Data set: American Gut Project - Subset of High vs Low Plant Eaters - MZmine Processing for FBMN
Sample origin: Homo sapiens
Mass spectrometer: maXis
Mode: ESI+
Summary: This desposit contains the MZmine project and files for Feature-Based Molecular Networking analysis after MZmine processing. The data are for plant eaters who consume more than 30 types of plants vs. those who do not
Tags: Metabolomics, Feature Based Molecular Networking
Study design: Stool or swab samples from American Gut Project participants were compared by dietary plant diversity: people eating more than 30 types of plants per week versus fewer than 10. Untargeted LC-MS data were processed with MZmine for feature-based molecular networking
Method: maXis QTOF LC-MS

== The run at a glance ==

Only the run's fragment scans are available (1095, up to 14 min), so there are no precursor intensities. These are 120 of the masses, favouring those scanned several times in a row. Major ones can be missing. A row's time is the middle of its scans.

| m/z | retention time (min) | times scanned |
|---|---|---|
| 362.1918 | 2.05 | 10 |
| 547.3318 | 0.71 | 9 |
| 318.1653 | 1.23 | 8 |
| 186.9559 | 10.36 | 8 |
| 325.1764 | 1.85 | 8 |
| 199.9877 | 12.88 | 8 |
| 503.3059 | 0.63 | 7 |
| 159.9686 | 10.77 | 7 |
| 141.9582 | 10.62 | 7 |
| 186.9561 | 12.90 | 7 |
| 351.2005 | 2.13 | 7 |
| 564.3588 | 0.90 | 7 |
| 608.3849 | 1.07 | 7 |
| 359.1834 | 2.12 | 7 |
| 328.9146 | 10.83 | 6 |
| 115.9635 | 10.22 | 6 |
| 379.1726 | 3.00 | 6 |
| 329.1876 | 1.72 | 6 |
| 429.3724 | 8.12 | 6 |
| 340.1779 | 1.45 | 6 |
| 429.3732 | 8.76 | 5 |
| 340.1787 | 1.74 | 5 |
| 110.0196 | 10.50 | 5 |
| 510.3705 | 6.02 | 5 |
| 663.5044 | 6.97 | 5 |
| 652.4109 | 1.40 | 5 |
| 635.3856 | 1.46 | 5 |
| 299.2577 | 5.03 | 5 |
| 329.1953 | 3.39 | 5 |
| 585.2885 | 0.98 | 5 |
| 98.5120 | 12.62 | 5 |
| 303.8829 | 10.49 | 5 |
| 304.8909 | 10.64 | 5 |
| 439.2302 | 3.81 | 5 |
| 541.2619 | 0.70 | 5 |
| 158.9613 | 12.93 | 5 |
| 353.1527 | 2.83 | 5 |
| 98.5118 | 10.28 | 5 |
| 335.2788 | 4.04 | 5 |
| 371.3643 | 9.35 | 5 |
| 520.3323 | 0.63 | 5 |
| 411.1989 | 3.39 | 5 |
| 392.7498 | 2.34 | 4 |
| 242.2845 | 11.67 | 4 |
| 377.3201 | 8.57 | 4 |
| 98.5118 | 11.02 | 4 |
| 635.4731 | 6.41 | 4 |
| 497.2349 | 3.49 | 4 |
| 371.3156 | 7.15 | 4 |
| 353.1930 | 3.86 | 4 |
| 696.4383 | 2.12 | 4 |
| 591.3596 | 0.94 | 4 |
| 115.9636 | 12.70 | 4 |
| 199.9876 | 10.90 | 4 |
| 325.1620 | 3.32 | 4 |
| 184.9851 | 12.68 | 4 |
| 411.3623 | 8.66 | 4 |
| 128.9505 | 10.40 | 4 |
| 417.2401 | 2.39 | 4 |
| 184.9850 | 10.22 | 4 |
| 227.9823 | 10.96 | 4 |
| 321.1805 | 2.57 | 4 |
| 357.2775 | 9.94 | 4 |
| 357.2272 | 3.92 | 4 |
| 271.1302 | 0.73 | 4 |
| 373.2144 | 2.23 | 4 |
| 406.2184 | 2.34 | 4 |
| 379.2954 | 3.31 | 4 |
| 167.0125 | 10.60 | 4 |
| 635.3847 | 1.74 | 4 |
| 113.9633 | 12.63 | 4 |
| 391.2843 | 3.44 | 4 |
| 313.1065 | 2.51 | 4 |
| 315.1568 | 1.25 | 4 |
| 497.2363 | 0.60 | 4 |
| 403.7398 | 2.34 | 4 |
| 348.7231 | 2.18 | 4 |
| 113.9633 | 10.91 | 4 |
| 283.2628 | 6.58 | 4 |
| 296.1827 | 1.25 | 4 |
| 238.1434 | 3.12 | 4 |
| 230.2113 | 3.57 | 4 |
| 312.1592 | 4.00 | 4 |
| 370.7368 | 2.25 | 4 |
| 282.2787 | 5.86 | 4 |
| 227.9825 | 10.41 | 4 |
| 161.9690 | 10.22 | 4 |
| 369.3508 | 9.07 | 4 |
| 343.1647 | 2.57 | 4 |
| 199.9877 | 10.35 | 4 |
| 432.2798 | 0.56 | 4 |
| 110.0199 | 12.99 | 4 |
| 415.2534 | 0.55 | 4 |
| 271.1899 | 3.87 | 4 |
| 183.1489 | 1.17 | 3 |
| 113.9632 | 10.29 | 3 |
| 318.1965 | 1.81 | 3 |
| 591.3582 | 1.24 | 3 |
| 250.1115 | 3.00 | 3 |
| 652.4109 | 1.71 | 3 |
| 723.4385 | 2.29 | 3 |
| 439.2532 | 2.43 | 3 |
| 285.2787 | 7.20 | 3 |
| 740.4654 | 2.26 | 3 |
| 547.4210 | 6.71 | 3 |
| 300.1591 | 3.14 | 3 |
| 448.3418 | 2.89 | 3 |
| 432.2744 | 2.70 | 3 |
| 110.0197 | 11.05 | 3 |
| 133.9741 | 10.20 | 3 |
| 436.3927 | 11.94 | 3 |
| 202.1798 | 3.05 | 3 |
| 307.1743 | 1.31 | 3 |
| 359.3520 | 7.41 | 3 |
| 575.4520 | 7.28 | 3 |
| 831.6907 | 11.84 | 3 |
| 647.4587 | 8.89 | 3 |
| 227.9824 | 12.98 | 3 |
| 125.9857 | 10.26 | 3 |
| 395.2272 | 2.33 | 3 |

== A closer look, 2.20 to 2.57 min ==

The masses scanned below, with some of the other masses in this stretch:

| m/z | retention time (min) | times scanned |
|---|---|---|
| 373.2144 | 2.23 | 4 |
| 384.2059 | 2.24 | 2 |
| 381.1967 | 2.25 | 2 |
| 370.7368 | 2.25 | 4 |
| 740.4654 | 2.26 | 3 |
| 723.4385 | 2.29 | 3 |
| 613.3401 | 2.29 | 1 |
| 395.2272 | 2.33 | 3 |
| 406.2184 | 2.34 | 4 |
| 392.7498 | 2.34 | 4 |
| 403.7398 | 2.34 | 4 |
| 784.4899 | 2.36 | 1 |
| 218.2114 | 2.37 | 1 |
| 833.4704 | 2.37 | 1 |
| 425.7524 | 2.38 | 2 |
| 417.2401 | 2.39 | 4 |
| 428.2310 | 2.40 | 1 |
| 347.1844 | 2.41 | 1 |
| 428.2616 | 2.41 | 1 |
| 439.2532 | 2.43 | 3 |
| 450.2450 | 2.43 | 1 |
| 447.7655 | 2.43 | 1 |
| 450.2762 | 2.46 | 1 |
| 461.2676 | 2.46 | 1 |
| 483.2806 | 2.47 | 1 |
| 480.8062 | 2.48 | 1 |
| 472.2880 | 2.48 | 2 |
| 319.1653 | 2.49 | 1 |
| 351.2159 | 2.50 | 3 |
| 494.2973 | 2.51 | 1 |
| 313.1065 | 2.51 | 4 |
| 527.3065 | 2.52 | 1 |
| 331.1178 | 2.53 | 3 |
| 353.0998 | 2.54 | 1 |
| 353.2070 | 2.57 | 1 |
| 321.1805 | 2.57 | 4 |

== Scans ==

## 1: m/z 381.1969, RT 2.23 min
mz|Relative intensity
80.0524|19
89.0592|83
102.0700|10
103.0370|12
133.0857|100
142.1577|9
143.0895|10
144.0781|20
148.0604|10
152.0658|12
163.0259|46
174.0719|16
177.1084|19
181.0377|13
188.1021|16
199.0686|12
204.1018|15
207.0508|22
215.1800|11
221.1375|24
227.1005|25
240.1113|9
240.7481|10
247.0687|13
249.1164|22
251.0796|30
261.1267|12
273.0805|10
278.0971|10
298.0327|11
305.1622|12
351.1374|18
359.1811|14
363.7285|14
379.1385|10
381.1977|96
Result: Small ions: 133.0857 C6H13O3+, 89.0592 C4H9O2+. Commonly read as 133.0857 (polyethylene glycol unit), 89.0592 (polyethylene glycol unit), though other structures fit.

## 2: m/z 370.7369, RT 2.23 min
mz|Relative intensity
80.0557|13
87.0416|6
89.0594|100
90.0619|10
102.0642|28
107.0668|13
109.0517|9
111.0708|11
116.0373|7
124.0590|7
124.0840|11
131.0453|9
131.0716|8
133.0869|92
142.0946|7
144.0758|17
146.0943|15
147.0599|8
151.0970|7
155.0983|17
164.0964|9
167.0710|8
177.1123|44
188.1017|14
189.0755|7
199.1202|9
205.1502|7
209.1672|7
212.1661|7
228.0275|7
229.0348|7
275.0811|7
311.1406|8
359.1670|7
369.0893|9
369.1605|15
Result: Small ions: 151.0970 C7H11N4+, 144.0758 C5H10N3O2+, 89.0594 C4H9O2+. Commonly read as 89.0594 (polyethylene glycol unit), though other structures fit.

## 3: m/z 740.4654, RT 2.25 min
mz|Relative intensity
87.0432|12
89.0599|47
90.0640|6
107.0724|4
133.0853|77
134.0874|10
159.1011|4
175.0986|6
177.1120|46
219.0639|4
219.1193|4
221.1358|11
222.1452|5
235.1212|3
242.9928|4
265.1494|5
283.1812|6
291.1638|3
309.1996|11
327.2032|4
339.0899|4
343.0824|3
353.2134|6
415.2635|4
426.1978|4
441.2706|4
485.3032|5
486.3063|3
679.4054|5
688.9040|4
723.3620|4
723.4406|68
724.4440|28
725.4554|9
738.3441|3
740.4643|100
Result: [M+NH4]+ of C32H66O17; best candidate, uncertain: HO-PEG16-OH, OCCOCCOCCOCCOCCOCCOCCOCCOCCOCCOCCOCCOCCOCCOCCOCCO. Likely class: Organooxygen compounds.
Candidates for C32H66O17 [M+NH4]+, with the chance of each:
- HO-PEG16-OH, OCCOCCOCCOCCOCCOCCOCCOCCOCCOCCOCCOCCOCCOCCOCCOCCO: 65%
- none of these: 35%
Peaks:
- 740.4643 C32H70NO17+ precursor
- 339.0899 C12H19O11+
- 219.0639 C12H11O4+
- 177.1120 C8H17O4+
- 159.1011 C8H15O3+
- 133.0853 C6H13O3+
- 89.0599 C4H9O2+
- 87.0432 C4H7O2+

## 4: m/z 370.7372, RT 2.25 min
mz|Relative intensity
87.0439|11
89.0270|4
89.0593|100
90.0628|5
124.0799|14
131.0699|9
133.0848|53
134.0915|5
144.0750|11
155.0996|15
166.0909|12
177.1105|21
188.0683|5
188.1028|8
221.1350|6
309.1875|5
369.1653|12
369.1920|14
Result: Small ions: 131.0699 C6H11O3+, 89.0593 C4H9O2+, 87.0439 C4H7O2+. Commonly read as 89.0593 (polyethylene glycol unit), though other structures fit.

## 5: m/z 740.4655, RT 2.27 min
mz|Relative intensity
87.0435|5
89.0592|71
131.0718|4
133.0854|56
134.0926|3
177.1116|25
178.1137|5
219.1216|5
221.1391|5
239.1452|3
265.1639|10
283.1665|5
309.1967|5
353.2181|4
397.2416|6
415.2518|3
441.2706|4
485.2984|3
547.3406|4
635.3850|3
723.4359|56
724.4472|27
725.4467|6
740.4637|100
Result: [M+NH4]+ of C32H66O17; best candidate, uncertain: HO-PEG16-OH, OCCOCCOCCOCCOCCOCCOCCOCCOCCOCCOCCOCCOCCOCCOCCOCCO. Likely class: Organooxygen compounds.
Candidates for C32H66O17 [M+NH4]+, with the chance of each:
- HO-PEG16-OH, OCCOCCOCCOCCOCCOCCOCCOCCOCCOCCOCCOCCOCCOCCOCCOCCO: 67%
- none of these: 33%
Peaks:
- 740.4637 C32H70NO17+ precursor
- 723.4359 C32H67O17+ loss of NH3
- 415.2518 C18H39O10+
- 397.2416 C18H37O9+
- 265.1639 C12H25O6+
- 219.1216 C10H19O5+
- 177.1116 C8H17O4+
- 133.0854 C6H13O3+
- 89.0592 C4H9O2+
- 87.0435 C4H7O2+

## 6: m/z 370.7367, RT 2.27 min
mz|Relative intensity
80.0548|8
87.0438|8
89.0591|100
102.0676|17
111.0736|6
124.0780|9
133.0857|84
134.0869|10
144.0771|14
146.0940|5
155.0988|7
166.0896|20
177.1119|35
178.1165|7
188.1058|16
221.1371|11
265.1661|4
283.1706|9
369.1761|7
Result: Small ions: 133.0857 C6H13O3+, 89.0591 C4H9O2+, 87.0438 C4H7O2+. Commonly read as 133.0857 (polyethylene glycol unit), 89.0591 (polyethylene glycol unit), though other structures fit.

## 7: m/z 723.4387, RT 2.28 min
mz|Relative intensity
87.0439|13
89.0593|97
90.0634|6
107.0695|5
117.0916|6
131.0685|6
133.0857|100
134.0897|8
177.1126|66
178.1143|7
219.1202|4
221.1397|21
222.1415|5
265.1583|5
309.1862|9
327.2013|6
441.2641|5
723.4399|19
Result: Appears at about the same time as scan 3, and together they fit one molecule, C32H66O17, as [M+NH4]+ there and [M+H]+ here. So this ion is probably C32H67O17+.
Peaks:
- 723.4399 C32H67O17+ precursor
- 327.2013 C14H31O8+
- 265.1583 C19H21O+
- 133.0857 C6H13O3+
- 117.0916 C6H13O2+
- 107.0695 C4H11O3+
- 89.0593 C4H9O2+
- 87.0439 C4H7O2+

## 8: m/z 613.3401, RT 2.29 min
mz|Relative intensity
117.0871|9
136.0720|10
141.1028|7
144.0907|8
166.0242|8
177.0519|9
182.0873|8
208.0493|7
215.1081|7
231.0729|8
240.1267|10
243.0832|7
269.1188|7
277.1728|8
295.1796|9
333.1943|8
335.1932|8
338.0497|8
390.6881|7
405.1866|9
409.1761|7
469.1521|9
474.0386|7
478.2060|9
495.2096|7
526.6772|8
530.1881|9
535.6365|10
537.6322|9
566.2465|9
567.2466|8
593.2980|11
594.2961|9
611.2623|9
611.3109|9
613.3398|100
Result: Composition C26H54NaO14+; not identified further. This ion alone may not settle the call.

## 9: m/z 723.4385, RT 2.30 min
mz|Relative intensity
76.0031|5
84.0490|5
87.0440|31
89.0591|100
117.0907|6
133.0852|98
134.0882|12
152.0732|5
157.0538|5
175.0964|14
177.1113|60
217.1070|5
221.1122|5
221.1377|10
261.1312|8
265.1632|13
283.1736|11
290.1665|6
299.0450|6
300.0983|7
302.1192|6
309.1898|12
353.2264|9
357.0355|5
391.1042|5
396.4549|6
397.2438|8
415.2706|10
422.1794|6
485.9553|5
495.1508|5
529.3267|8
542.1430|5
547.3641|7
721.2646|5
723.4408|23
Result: Elutes with scan 3, and the two masses fit one molecule, C32H66O17, as [M+NH4]+ there and [M+H]+ here. [M+H]+ of C32H66O17; best candidate, uncertain: HO-PEG16-OH, OCCOCCOCCOCCOCCOCCOCCOCCOCCOCCOCCOCCOCCOCCOCCOCCO. Likely class: Organooxygen compounds.
Candidates for C32H66O17 [M+H]+, with the chance of each:
- HO-PEG16-OH, OCCOCCOCCOCCOCCOCCOCCOCCOCCOCCOCCOCCOCCOCCOCCOCCO: 65%
- none of these: 35%
Peaks:
- 723.4408 C32H67O17+ precursor
- 353.2264 C27H29+
- 309.1898 C14H29O7+
- 283.1736 C12H27O7+
- 265.1632 C12H25O6+
- 221.1377 C10H21O5+
- 217.1070 C10H17O5+
- 177.1113 C8H17O4+
- 175.0964 C8H15O4+
- 133.0852 C6H13O3+
- 117.0907 C6H13O2+
- 89.0591 C4H9O2+
- 87.0440 C4H7O2+

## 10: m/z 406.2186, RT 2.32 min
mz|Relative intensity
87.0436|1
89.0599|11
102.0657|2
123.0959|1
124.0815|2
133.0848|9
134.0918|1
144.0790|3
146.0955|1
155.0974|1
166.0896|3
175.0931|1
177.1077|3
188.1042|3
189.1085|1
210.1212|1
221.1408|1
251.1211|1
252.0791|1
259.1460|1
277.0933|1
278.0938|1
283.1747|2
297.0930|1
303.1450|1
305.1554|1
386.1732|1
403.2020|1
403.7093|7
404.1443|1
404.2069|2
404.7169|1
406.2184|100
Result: Small ions: 146.0955 C10H12N+, 102.0657 C3H8N3O+, 89.0599 C4H9O2+, 87.0436 C4H7O2+. Commonly read as 89.0599 (polyethylene glycol unit), though other structures fit.

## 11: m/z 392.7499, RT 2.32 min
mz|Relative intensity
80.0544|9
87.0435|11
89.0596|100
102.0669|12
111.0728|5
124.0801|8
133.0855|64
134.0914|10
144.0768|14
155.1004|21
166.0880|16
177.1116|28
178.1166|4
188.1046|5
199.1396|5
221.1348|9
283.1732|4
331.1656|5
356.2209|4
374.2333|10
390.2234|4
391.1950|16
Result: Small ions: 133.0855 C6H13O3+, 89.0596 C4H9O2+, 87.0435 C4H7O2+. Commonly read as 133.0855 (polyethylene glycol unit), 89.0596 (polyethylene glycol unit), though other structures fit.

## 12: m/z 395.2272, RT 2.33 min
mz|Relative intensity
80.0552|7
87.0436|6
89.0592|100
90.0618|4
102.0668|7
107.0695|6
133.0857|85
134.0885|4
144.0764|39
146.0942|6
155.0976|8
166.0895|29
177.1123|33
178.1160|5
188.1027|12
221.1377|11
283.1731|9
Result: Small ions: 144.0764 C5H10N3O2+, 133.0857 C6H13O3+, 107.0695 C4H11O3+, 89.0592 C4H9O2+, 87.0436 C4H7O2+. Commonly read as 133.0857 (polyethylene glycol unit), 89.0592 (polyethylene glycol unit), though other structures fit.

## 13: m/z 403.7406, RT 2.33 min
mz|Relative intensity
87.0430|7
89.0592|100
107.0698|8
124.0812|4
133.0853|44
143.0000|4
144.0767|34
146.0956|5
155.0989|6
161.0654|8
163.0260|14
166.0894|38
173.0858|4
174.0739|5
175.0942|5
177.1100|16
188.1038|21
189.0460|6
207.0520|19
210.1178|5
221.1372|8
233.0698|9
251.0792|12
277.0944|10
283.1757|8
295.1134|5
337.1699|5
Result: Small ions: 144.0767 C5H10N3O2+, 133.0853 C6H13O3+, 107.0698 C4H11O3+, 89.0592 C4H9O2+. Commonly read as 133.0853 (polyethylene glycol unit), 89.0592 (polyethylene glycol unit), though other structures fit.

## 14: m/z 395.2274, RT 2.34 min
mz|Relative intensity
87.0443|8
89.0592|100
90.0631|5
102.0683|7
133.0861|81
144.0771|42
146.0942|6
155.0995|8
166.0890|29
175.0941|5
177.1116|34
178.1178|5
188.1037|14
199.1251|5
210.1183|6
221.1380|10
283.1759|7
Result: Best ion formula, uncertain: C18H35O9+. This scan alone may not settle the call.
Peaks:
- 221.1380 C10H21O5+
- 177.1116 C8H17O4+
- 133.0861 C6H13O3+
- 89.0592 C4H9O2+
- 87.0443 C4H7O2+

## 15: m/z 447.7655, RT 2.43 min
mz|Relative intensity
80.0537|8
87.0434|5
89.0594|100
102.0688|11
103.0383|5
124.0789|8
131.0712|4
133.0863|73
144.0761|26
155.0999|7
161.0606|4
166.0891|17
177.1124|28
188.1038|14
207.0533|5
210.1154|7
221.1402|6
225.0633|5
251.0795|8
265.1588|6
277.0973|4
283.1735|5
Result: Small ions: 144.0761 C5H10N3O2+, 103.0383 C4H7O3+, 89.0594 C4H9O2+, 87.0434 C4H7O2+. Commonly read as 89.0594 (polyethylene glycol unit), though other structures fit.

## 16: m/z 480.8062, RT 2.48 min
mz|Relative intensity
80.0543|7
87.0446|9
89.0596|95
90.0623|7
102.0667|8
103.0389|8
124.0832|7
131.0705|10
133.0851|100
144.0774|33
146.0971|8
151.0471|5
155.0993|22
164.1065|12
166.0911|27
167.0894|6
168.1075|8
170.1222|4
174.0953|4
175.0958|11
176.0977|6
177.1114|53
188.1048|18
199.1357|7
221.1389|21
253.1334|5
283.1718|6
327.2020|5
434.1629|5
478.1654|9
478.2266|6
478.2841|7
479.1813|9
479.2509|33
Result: Small ions: 164.1065 C10H14NO+, 133.0851 C6H13O3+, 103.0389 C4H7O3+, 89.0596 C4H9O2+. Commonly read as 133.0851 (polyethylene glycol unit), 89.0596 (polyethylene glycol unit), though other structures fit.

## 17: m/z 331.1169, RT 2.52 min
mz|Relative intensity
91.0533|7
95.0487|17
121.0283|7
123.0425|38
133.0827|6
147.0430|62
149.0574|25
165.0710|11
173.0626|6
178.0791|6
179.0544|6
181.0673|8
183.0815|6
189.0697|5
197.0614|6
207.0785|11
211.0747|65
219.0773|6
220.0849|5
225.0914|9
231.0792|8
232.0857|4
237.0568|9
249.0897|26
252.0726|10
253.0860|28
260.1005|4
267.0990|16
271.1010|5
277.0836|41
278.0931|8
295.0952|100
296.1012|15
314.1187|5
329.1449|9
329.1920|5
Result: Best ion formula, uncertain: C18H19O6+. This ion alone may not settle the call.
Peaks:
- 295.0952 C18H15O4+ loss of 2 H2O
- 253.0860 C16H13O3+ loss of C2H6O3
- 249.0897 C17H13O2+
- 231.0792 C17H11O+
- 211.0747 C14H11O2+
- 189.0697 C15H9+
- 179.0544 C6H11O6+
- 147.0430 C9H7O2+
- 121.0283 C7H5O2+
- 95.0487 C6H7O+
- 91.0533 C7H7+

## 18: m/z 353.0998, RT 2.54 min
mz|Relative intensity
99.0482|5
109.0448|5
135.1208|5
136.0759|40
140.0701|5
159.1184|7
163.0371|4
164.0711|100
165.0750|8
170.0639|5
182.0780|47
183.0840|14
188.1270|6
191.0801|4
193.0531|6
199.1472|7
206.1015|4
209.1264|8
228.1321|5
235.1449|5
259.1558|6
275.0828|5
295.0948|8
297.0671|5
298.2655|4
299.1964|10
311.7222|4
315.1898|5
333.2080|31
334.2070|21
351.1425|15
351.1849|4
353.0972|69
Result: Composition C18H18NaO6+; not identified further. This ion alone may not settle the call. Much of the strong signal is not assigned to this ion.

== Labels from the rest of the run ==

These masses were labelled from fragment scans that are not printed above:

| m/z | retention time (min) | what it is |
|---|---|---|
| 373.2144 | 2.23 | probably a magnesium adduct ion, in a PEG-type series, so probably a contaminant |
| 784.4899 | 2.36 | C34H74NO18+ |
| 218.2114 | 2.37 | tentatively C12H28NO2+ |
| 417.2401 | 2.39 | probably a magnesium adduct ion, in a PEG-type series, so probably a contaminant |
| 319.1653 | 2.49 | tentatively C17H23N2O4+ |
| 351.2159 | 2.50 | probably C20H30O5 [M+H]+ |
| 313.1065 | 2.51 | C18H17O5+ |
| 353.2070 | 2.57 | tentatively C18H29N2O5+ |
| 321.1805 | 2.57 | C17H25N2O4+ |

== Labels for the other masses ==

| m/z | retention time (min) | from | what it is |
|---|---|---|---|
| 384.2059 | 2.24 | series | likely a PEG-type polymer or detergent, one of a series 44.026 Da apart in neutral mass |
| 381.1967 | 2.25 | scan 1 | unknown |
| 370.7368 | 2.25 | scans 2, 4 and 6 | unknown |
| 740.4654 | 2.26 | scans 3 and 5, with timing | probably [M+NH4]+ of the molecule that gives 723.4385 (tentatively HO-PEG16-OH), usually a lab contaminant |
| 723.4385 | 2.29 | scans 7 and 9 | tentatively HO-PEG16-OH, C32H66O17 [M+H]+, usually a lab contaminant |
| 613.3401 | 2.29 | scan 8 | probably C26H54NaO14+ |
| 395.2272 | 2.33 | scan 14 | tentatively C18H35O9+, in a PEG-type series, so probably a contaminant |
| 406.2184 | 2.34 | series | likely a PEG-type polymer or detergent, one of a series 44.026 Da apart in neutral mass |
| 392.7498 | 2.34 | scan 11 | unknown |
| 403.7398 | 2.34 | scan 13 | unknown |
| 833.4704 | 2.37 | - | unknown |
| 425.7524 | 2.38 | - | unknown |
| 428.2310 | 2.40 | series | likely a PEG-type polymer or detergent, one of a series 44.026 Da apart in neutral mass |
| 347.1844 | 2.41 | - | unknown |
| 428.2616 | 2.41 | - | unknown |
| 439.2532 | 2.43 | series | likely a PEG-type polymer or detergent, one of a series 44.026 Da apart in neutral mass |
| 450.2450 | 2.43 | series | likely a PEG-type polymer or detergent, one of a series 44.026 Da apart in neutral mass |
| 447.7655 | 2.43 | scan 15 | unknown |
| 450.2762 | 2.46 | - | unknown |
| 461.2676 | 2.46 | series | likely a PEG-type polymer or detergent, one of a series 44.026 Da apart in neutral mass |
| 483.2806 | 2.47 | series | likely a PEG-type polymer or detergent, one of a series 44.026 Da apart in neutral mass |
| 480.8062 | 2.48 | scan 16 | unknown |
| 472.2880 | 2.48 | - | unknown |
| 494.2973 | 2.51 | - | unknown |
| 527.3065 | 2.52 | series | likely a PEG-type polymer or detergent, one of a series 44.026 Da apart in neutral mass |
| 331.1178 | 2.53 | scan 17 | tentatively C18H19O6+ |
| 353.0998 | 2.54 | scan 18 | probably C18H18NaO6+ (the spectrum may be mixed) |

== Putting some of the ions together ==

- At 2.29 min, 2 masses probably come from one molecule, tentatively HO-PEG16-OH (C32H66O17), usually a lab contaminant: 723.4385 [M+H]+ and 740.4654 [M+NH4]+.